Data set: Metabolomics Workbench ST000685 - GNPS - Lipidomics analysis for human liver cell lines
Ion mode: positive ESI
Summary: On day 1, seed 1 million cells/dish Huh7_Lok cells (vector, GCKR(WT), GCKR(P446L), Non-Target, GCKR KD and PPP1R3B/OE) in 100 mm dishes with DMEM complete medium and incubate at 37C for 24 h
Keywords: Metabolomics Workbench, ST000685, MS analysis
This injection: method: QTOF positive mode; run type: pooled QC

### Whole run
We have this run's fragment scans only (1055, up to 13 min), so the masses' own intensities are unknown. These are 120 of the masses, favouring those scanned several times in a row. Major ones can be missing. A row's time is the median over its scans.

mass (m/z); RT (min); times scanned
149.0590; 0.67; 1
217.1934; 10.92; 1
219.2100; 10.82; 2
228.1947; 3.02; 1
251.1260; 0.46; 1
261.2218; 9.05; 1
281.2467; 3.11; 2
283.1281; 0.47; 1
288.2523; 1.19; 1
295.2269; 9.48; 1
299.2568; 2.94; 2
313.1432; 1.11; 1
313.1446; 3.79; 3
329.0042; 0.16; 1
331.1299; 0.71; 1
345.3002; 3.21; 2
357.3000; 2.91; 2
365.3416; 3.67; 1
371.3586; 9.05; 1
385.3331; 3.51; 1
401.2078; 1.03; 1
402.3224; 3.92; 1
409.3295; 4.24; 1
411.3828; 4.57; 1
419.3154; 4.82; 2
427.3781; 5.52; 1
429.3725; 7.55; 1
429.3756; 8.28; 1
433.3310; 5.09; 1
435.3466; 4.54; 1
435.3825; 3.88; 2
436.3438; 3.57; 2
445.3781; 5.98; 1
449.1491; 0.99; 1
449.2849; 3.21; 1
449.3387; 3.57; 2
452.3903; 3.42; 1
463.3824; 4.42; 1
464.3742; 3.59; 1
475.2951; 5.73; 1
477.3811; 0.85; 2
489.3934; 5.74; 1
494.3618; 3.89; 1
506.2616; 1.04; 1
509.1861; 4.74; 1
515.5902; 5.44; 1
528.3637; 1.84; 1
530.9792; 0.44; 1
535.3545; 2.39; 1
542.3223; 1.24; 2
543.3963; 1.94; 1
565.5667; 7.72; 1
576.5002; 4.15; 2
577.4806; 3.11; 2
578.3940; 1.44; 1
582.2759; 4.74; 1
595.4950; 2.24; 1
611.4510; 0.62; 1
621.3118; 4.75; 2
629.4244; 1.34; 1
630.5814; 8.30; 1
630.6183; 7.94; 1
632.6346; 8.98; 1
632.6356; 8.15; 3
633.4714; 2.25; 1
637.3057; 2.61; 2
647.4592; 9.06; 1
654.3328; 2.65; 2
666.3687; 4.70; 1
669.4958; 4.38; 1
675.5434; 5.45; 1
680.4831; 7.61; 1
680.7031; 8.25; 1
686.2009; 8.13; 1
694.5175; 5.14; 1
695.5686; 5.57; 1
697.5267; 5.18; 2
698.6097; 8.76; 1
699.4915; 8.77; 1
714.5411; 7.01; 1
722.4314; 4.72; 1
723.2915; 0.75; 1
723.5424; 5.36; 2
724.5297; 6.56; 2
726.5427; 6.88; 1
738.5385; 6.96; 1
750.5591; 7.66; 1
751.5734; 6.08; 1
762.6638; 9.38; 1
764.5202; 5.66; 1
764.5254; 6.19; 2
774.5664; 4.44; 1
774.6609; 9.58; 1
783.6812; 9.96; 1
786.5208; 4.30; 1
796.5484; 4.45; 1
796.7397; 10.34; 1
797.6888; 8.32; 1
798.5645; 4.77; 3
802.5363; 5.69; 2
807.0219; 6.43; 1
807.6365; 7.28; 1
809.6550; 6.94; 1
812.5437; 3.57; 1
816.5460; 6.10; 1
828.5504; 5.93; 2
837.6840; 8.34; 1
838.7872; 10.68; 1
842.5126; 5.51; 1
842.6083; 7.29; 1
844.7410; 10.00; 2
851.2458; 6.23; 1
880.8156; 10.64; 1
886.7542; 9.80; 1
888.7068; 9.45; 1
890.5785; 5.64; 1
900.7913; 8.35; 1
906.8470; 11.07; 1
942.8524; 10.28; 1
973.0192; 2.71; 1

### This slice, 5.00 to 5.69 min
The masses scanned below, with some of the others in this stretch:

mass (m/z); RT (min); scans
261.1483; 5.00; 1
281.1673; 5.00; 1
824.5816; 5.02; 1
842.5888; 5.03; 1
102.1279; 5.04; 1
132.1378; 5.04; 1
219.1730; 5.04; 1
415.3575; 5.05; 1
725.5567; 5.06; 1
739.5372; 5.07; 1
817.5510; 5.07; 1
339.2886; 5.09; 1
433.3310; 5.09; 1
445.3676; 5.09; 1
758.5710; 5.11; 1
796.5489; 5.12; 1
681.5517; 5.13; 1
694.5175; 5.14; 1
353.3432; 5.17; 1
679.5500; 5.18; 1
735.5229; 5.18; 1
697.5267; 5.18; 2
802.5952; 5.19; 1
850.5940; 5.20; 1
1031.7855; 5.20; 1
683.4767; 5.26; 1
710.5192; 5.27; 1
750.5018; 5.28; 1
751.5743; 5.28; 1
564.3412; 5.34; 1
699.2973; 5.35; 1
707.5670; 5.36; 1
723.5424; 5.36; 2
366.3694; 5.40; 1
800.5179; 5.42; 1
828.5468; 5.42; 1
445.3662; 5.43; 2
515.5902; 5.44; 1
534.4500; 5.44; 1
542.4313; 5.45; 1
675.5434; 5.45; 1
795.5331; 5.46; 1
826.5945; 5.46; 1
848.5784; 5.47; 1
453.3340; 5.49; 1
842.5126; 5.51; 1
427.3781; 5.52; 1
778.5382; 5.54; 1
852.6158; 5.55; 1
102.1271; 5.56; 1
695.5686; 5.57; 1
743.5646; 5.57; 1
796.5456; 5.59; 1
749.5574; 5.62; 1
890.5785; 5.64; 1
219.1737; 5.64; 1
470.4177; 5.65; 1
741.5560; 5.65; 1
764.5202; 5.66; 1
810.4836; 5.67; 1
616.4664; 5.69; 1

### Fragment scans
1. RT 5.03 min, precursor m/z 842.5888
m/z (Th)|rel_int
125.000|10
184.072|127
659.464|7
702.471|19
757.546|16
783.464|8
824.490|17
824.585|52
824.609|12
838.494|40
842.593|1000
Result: Ion C46H85NO10P+, likely [M+H]+ of C46H84NO10P; structure open. Estimated probability 0.72. Class: Glycerophospholipids.
Assigned peaks:
842.593 = precursor
824.585 = C46H83NO9P+ loss of H2O
702.471 = C37H69NO9P+
659.464 = C36H68O8P+
125.000 = C2H6O4P+

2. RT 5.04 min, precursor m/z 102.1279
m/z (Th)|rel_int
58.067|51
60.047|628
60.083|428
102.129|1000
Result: Best ion formula, uncertain: C6H16N+. May be an in-source fragment.

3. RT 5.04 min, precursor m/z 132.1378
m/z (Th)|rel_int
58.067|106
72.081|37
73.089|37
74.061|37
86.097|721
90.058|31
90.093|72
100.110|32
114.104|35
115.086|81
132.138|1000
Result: Ion C7H18NO+, likely [M+H]+ of C7H17NO; structure open. Estimated probability 0.89. Class: Organonitrogen compounds.
Assigned peaks:
132.138 = precursor
86.097 = C5H12N+ loss of C2H6O
74.061 = C3H8NO+ loss of C4H10
72.081 = C4H10N+ loss of C3H8O

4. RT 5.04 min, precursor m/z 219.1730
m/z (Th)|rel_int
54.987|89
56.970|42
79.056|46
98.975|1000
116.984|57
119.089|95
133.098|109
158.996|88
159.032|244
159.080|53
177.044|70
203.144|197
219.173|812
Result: Best ion formula, uncertain: C15H23O+. This scan alone may not settle the call. Some main peaks are unassigned, so the spectrum may be mixed.

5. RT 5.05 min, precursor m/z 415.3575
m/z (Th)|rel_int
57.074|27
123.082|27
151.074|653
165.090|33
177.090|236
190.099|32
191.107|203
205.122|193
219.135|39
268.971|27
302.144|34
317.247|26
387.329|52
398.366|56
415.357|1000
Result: Composition C28H47O2+; not identified further. Estimated probability 0.99.
Assigned peaks:
415.357 = precursor
317.247 = C21H33O2+ loss of C7H14
205.122 = C13H17O2+
191.107 = C12H15O2+
177.090 = C11H13O2+
165.090 = C10H13O2+
151.074 = C9H11O2+
Structure candidates for C28H46O2 [M+H]+, most likely first:
CC(C)=CCCC(C)CCCC(C)CCCC1(C)CCc2cc(O)c(C)c(C)c2O1 0.15
CC(C)=CCCC(C)CCCC(C)CCCC1(C)CCc2c(C)c(O)cc(C)c2O1 0.07
not listed 0.78

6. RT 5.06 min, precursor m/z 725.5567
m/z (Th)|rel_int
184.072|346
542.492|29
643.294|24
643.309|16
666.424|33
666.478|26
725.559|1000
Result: [M+H]+ of SM 36:4;O2, C41H77N2O6P. Estimated probability 0.93.
Assigned peaks:
725.559 = precursor
542.492 = C36H64NO2+
184.072 = C5H15NO4P+

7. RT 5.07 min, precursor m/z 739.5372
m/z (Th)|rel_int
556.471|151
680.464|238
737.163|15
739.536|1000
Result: Likely the lipid SM 34:2;O3 (C39H77N2O7P, [M+Na]+). Estimated probability 0.89.
Assigned peaks:
739.536 = precursor
680.464 = C36H68NNaO7P+ loss of C3H9N

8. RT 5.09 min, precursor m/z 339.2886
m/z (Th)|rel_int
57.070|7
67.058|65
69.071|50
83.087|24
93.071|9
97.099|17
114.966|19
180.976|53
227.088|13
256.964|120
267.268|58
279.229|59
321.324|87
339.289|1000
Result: Best ion formula, uncertain: C21H39O3+. This scan alone may not settle the call.

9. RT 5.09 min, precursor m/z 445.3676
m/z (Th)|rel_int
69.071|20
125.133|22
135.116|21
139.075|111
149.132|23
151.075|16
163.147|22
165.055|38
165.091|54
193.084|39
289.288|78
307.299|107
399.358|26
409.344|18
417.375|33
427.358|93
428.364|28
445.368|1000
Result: Composition C29H49O3+; not identified further. Estimated probability 0.98.
Assigned peaks:
445.368 = precursor
427.358 = C29H47O2+ loss of H2O
417.375 = C28H49O2+ loss of CO
409.344 = C29H45O+ loss of 2 H2O
307.299 = C21H39O+
289.288 = C21H37+
193.084 = C11H13O3+
165.091 = C10H13O2+
165.055 = C9H9O3+
163.147 = C12H19+
151.075 = C9H11O2+
149.132 = C11H17+
139.075 = C8H11O2+
135.116 = C10H15+
125.133 = C9H17+
69.071 = C5H9+

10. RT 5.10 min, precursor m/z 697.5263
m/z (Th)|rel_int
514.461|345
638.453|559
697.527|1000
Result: [M+Na]+ of SM 32:1;O2, C37H75N2O6P. Estimated probability 0.96.
Assigned peaks:
697.527 = precursor
638.453 = C34H66NNaO6P+ loss of C3H9N

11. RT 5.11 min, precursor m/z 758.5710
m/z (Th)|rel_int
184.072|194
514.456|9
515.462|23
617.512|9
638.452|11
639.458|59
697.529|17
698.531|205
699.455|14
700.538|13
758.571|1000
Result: [M+H]+ of PC 34:2, C42H80NO8P (rule-based lipid annotation).
Assigned peaks:
758.571 = precursor
639.458 = C36H66NO6P+•
617.512 = C39H69O5+
184.072 = C5H15NO4P+

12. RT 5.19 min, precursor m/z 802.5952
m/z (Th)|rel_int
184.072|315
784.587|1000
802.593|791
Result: A weak lead: PC 36:2;O, C44H84NO9P, [M+H]+. This scan alone may not settle the call. Estimated probability 0.71.
Assigned peaks:
802.593 = precursor
784.587 = C44H83NO8P+ loss of H2O
184.072 = C5H15NO4P+

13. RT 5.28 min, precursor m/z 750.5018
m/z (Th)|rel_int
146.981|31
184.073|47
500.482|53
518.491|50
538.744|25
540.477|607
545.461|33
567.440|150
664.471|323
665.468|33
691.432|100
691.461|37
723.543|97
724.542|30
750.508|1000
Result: Likely the lipid PC 32:3 (C40H74NO8P, [M+Na]+). Estimated probability 0.90.
Assigned peaks:
750.508 = precursor
691.432 = C37H65NaO8P+ loss of C3H9N
146.981 = C2H5NaO4P+

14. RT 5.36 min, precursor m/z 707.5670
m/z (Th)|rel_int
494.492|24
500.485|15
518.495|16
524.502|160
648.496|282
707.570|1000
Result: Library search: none. Tentative formulas, best first: C38H80N2O7P+, score 0.08.

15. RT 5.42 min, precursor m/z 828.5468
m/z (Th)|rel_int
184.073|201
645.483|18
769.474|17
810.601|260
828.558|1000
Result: Best ion formula, uncertain: C46H78NNaO8P+. What was isolated is the M+2 isotope of that ion.

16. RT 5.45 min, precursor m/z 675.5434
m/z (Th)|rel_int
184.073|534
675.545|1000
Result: SM 32:1;O2, C37H75N2O6P, [M+H]+; sphingomyelin by its class-specific fragments.
Assigned peaks:
675.545 = precursor
184.073 = C5H15NO4P+

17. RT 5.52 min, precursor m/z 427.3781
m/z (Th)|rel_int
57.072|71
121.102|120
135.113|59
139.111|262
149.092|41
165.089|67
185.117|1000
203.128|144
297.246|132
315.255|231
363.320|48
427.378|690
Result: Ion C26H51O4+, likely [M+H]+ of C26H50O4; structure open. Estimated probability 0.98.
Assigned peaks:
427.378 = precursor
315.255 = C18H35O4+
203.128 = C10H19O4+
185.117 = C10H17O3+
139.111 = C9H15O+
121.102 = C9H13+

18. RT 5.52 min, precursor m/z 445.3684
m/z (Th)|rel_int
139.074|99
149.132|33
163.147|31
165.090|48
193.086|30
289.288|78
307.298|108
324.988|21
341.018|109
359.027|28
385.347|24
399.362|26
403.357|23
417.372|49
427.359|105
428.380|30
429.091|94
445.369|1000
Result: Composition C29H49O3+; not identified further. Estimated probability 0.97.
Assigned peaks:
445.369 = precursor
427.359 = C29H47O2+ loss of H2O
417.372 = C28H49O2+ loss of CO
403.357 = C27H47O2+ loss of C2H2O
399.362 = C28H47O+ loss of CH2O2
385.347 = C27H45O+ loss of C2H4O2
307.298 = C21H39O+
289.288 = C21H37+
193.086 = C11H13O3+
165.090 = C10H13O2+
163.147 = C12H19+
149.132 = C11H17+
139.074 = C8H11O2+

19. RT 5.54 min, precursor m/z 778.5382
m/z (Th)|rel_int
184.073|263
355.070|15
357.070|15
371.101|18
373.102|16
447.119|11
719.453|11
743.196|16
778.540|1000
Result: phosphatidylcholine; PC 36:6; C44H76NO8P; [M+H]+. Only the total of carbons and double bonds is known.
Assigned peaks:
778.540 = precursor
184.073 = C5H15NO4P+

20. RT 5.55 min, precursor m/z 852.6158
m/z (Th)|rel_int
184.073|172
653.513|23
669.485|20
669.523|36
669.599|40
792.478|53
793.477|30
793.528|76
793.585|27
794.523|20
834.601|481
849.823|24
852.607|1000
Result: Best ion formula, uncertain: C48H87NO9P+. Estimated probability 0.73.
Assigned peaks:
852.607 = precursor
834.601 = C48H85NO8P+ loss of H2O
669.599 = C41H81O6+
669.485 = C38H70O7P+
184.073 = C5H15NO4P+

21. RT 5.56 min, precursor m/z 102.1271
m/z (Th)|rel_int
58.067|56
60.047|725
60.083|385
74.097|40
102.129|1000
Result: Best ion formula, uncertain: C6H16N+.

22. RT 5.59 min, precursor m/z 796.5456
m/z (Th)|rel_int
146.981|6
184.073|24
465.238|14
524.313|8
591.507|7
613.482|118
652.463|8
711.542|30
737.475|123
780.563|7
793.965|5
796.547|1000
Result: [M+Na]+ of PC 34:2;O, C42H80NO9P. Estimated probability 0.96.
Assigned peaks:
796.547 = precursor
737.475 = C39H71NaO9P+ loss of C3H9N
652.463 = C35H68NNaO6P+
524.313 = C26H48NNaO6P+
465.238 = C23H39NaO6P+
146.981 = C2H5NaO4P+

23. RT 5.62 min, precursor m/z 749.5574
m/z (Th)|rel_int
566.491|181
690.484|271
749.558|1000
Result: Ion C41H79N2NaO6P+, likely [M+Na]+ of C41H79N2O6P; structure open. Estimated probability 0.99. Class: Sphingolipids.
Assigned peaks:
749.558 = precursor
690.484 = C38H70NNaO6P+ loss of C3H9N

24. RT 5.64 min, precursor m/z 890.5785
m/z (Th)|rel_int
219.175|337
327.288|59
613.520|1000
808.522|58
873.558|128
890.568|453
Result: Lipid: PI 37:4 (C46H81O13P, [M+NH4]+).
Assigned peaks:
890.568 = precursor
613.520 = C40H69O4+
327.288 = C20H39O3+
219.175 = C15H23O+

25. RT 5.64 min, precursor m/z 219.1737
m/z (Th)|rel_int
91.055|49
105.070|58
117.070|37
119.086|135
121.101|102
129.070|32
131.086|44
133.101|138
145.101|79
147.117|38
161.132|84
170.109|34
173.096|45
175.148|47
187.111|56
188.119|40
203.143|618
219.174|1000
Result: Composition C15H23O+; not identified further. Estimated probability 1.00.
Assigned peaks:
219.174 = precursor
203.143 = C14H19O+ loss of CH4
175.148 = C13H19+ loss of C2H4O
161.132 = C12H17+ loss of C3H6O
147.117 = C11H15+ loss of C4H8O
145.101 = C11H13+ loss of C4H10O
133.101 = C10H13+ loss of C5H10O
131.086 = C10H11+ loss of C5H12O
121.101 = C9H13+ loss of C6H10O
119.086 = C9H11+
117.070 = C9H9+
105.070 = C8H9+
91.055 = C7H7+

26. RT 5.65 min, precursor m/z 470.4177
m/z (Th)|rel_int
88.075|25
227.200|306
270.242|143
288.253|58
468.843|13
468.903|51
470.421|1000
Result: Composition C28H56NO4+; not identified further. Estimated probability 1.00.
Assigned peaks:
470.421 = precursor
288.253 = C16H34NO3+
270.242 = C16H32NO2+
227.200 = C14H27O2+
88.075 = C4H10NO+

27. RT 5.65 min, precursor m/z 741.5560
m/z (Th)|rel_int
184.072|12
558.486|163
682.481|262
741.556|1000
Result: Ion C39H79N2NaO7P+, likely [M+Na]+ of C39H79N2O7P; structure open. Estimated probability 0.96.
Assigned peaks:
741.556 = precursor
682.481 = C36H70NNaO7P+ loss of C3H9N

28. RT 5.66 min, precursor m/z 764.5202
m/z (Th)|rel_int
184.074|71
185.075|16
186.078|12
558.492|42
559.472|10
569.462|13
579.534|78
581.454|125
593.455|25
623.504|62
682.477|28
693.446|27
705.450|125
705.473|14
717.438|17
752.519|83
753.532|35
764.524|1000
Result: Composition C41H76NNaO8P+; not identified further. Estimated probability 0.97. Class: Glycerophospholipids.
Assigned peaks:
764.524 = precursor
705.473 = C38H69NNaO7P+•
705.450 = C38H67NaO8P+ loss of C3H9N
693.446 = C37H67NaO8P+ loss of C4H9N

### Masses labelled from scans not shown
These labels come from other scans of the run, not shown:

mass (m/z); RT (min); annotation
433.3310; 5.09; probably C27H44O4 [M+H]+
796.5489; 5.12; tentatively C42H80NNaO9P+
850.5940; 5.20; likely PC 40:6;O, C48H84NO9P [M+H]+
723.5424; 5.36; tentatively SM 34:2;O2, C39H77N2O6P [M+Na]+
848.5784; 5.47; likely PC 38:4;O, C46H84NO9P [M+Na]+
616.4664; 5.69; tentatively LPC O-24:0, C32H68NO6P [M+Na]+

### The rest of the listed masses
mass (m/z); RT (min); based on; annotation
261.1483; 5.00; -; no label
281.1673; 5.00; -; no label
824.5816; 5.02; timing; probably [M+H-H2O]+ of the molecule that gives 842.5888 (C46H84NO10P)
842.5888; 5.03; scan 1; probably C46H84NO10P [M+H]+
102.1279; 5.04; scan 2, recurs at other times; tentatively C6H16N+ (perhaps background, or a peak's tail)
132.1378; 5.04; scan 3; probably C7H17NO [M+H]+
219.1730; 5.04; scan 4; tentatively C15H23O+ (the spectrum may be mixed)
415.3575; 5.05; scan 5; C28H47O2+
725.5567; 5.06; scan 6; SM 36:4;O2, C41H77N2O6P [M+H]+
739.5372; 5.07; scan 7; likely SM 34:2;O3, C39H77N2O7P [M+Na]+
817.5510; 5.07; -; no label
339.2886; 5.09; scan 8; tentatively C21H39O3+
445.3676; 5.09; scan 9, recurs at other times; C29H49O3+ (perhaps background, or a peak's tail)
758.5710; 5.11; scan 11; PC 34:2, C42H80NO8P [M+H]+
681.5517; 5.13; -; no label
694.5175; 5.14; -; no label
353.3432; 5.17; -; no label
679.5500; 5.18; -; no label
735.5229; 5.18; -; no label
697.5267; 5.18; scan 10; SM 32:1;O2, C37H75N2O6P [M+Na]+
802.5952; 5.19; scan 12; tentatively PC 36:2;O, C44H84NO9P [M+H]+
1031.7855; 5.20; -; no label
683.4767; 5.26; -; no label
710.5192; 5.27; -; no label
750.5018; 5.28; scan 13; likely PC 32:3, C40H74NO8P [M+Na]+
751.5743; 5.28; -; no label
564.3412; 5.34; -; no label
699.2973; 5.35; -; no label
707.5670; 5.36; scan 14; no label
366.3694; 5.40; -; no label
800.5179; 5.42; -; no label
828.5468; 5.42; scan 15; perhaps an isotope peak of C46H78NNaO8P+
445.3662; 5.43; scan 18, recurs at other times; C29H49O3+ (perhaps background, or a peak's tail)
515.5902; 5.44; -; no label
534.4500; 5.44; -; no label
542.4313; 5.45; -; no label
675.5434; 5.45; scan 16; SM 32:1;O2, C37H75N2O6P [M+H]+
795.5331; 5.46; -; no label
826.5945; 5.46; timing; probably [M+H]+ of the molecule that gives 848.5784 (likely PC 38:4;O)
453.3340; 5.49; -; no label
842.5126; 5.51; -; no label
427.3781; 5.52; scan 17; probably C26H50O4 [M+H]+
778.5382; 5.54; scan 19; PC 36:6, C44H76NO8P [M+H]+
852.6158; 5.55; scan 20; tentatively C48H87NO9P+
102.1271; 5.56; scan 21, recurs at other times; tentatively C6H16N+ (perhaps background, or a peak's tail)
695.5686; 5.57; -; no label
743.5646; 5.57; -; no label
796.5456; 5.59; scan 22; PC 34:2;O, C42H80NO9P [M+Na]+
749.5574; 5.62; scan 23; probably C41H79N2O6P [M+Na]+
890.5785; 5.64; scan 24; PI 37:4, C46H81O13P [M+NH4]+
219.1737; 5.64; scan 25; C15H23O+
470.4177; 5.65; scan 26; C28H56NO4+
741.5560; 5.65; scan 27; probably C39H79N2O7P [M+Na]+
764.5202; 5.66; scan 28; C41H76NNaO8P+
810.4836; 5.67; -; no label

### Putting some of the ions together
- At 5.03 min, 2 masses probably come from one molecule, C46H84NO10P: 842.5888 [M+H]+ and 824.5816 [M+H-H2O]+.
- At 5.47 min, 2 masses probably come from one molecule, likely PC 38:4;O (C46H84NO9P): 848.5784 [M+Na]+ and 826.5945 [M+H]+.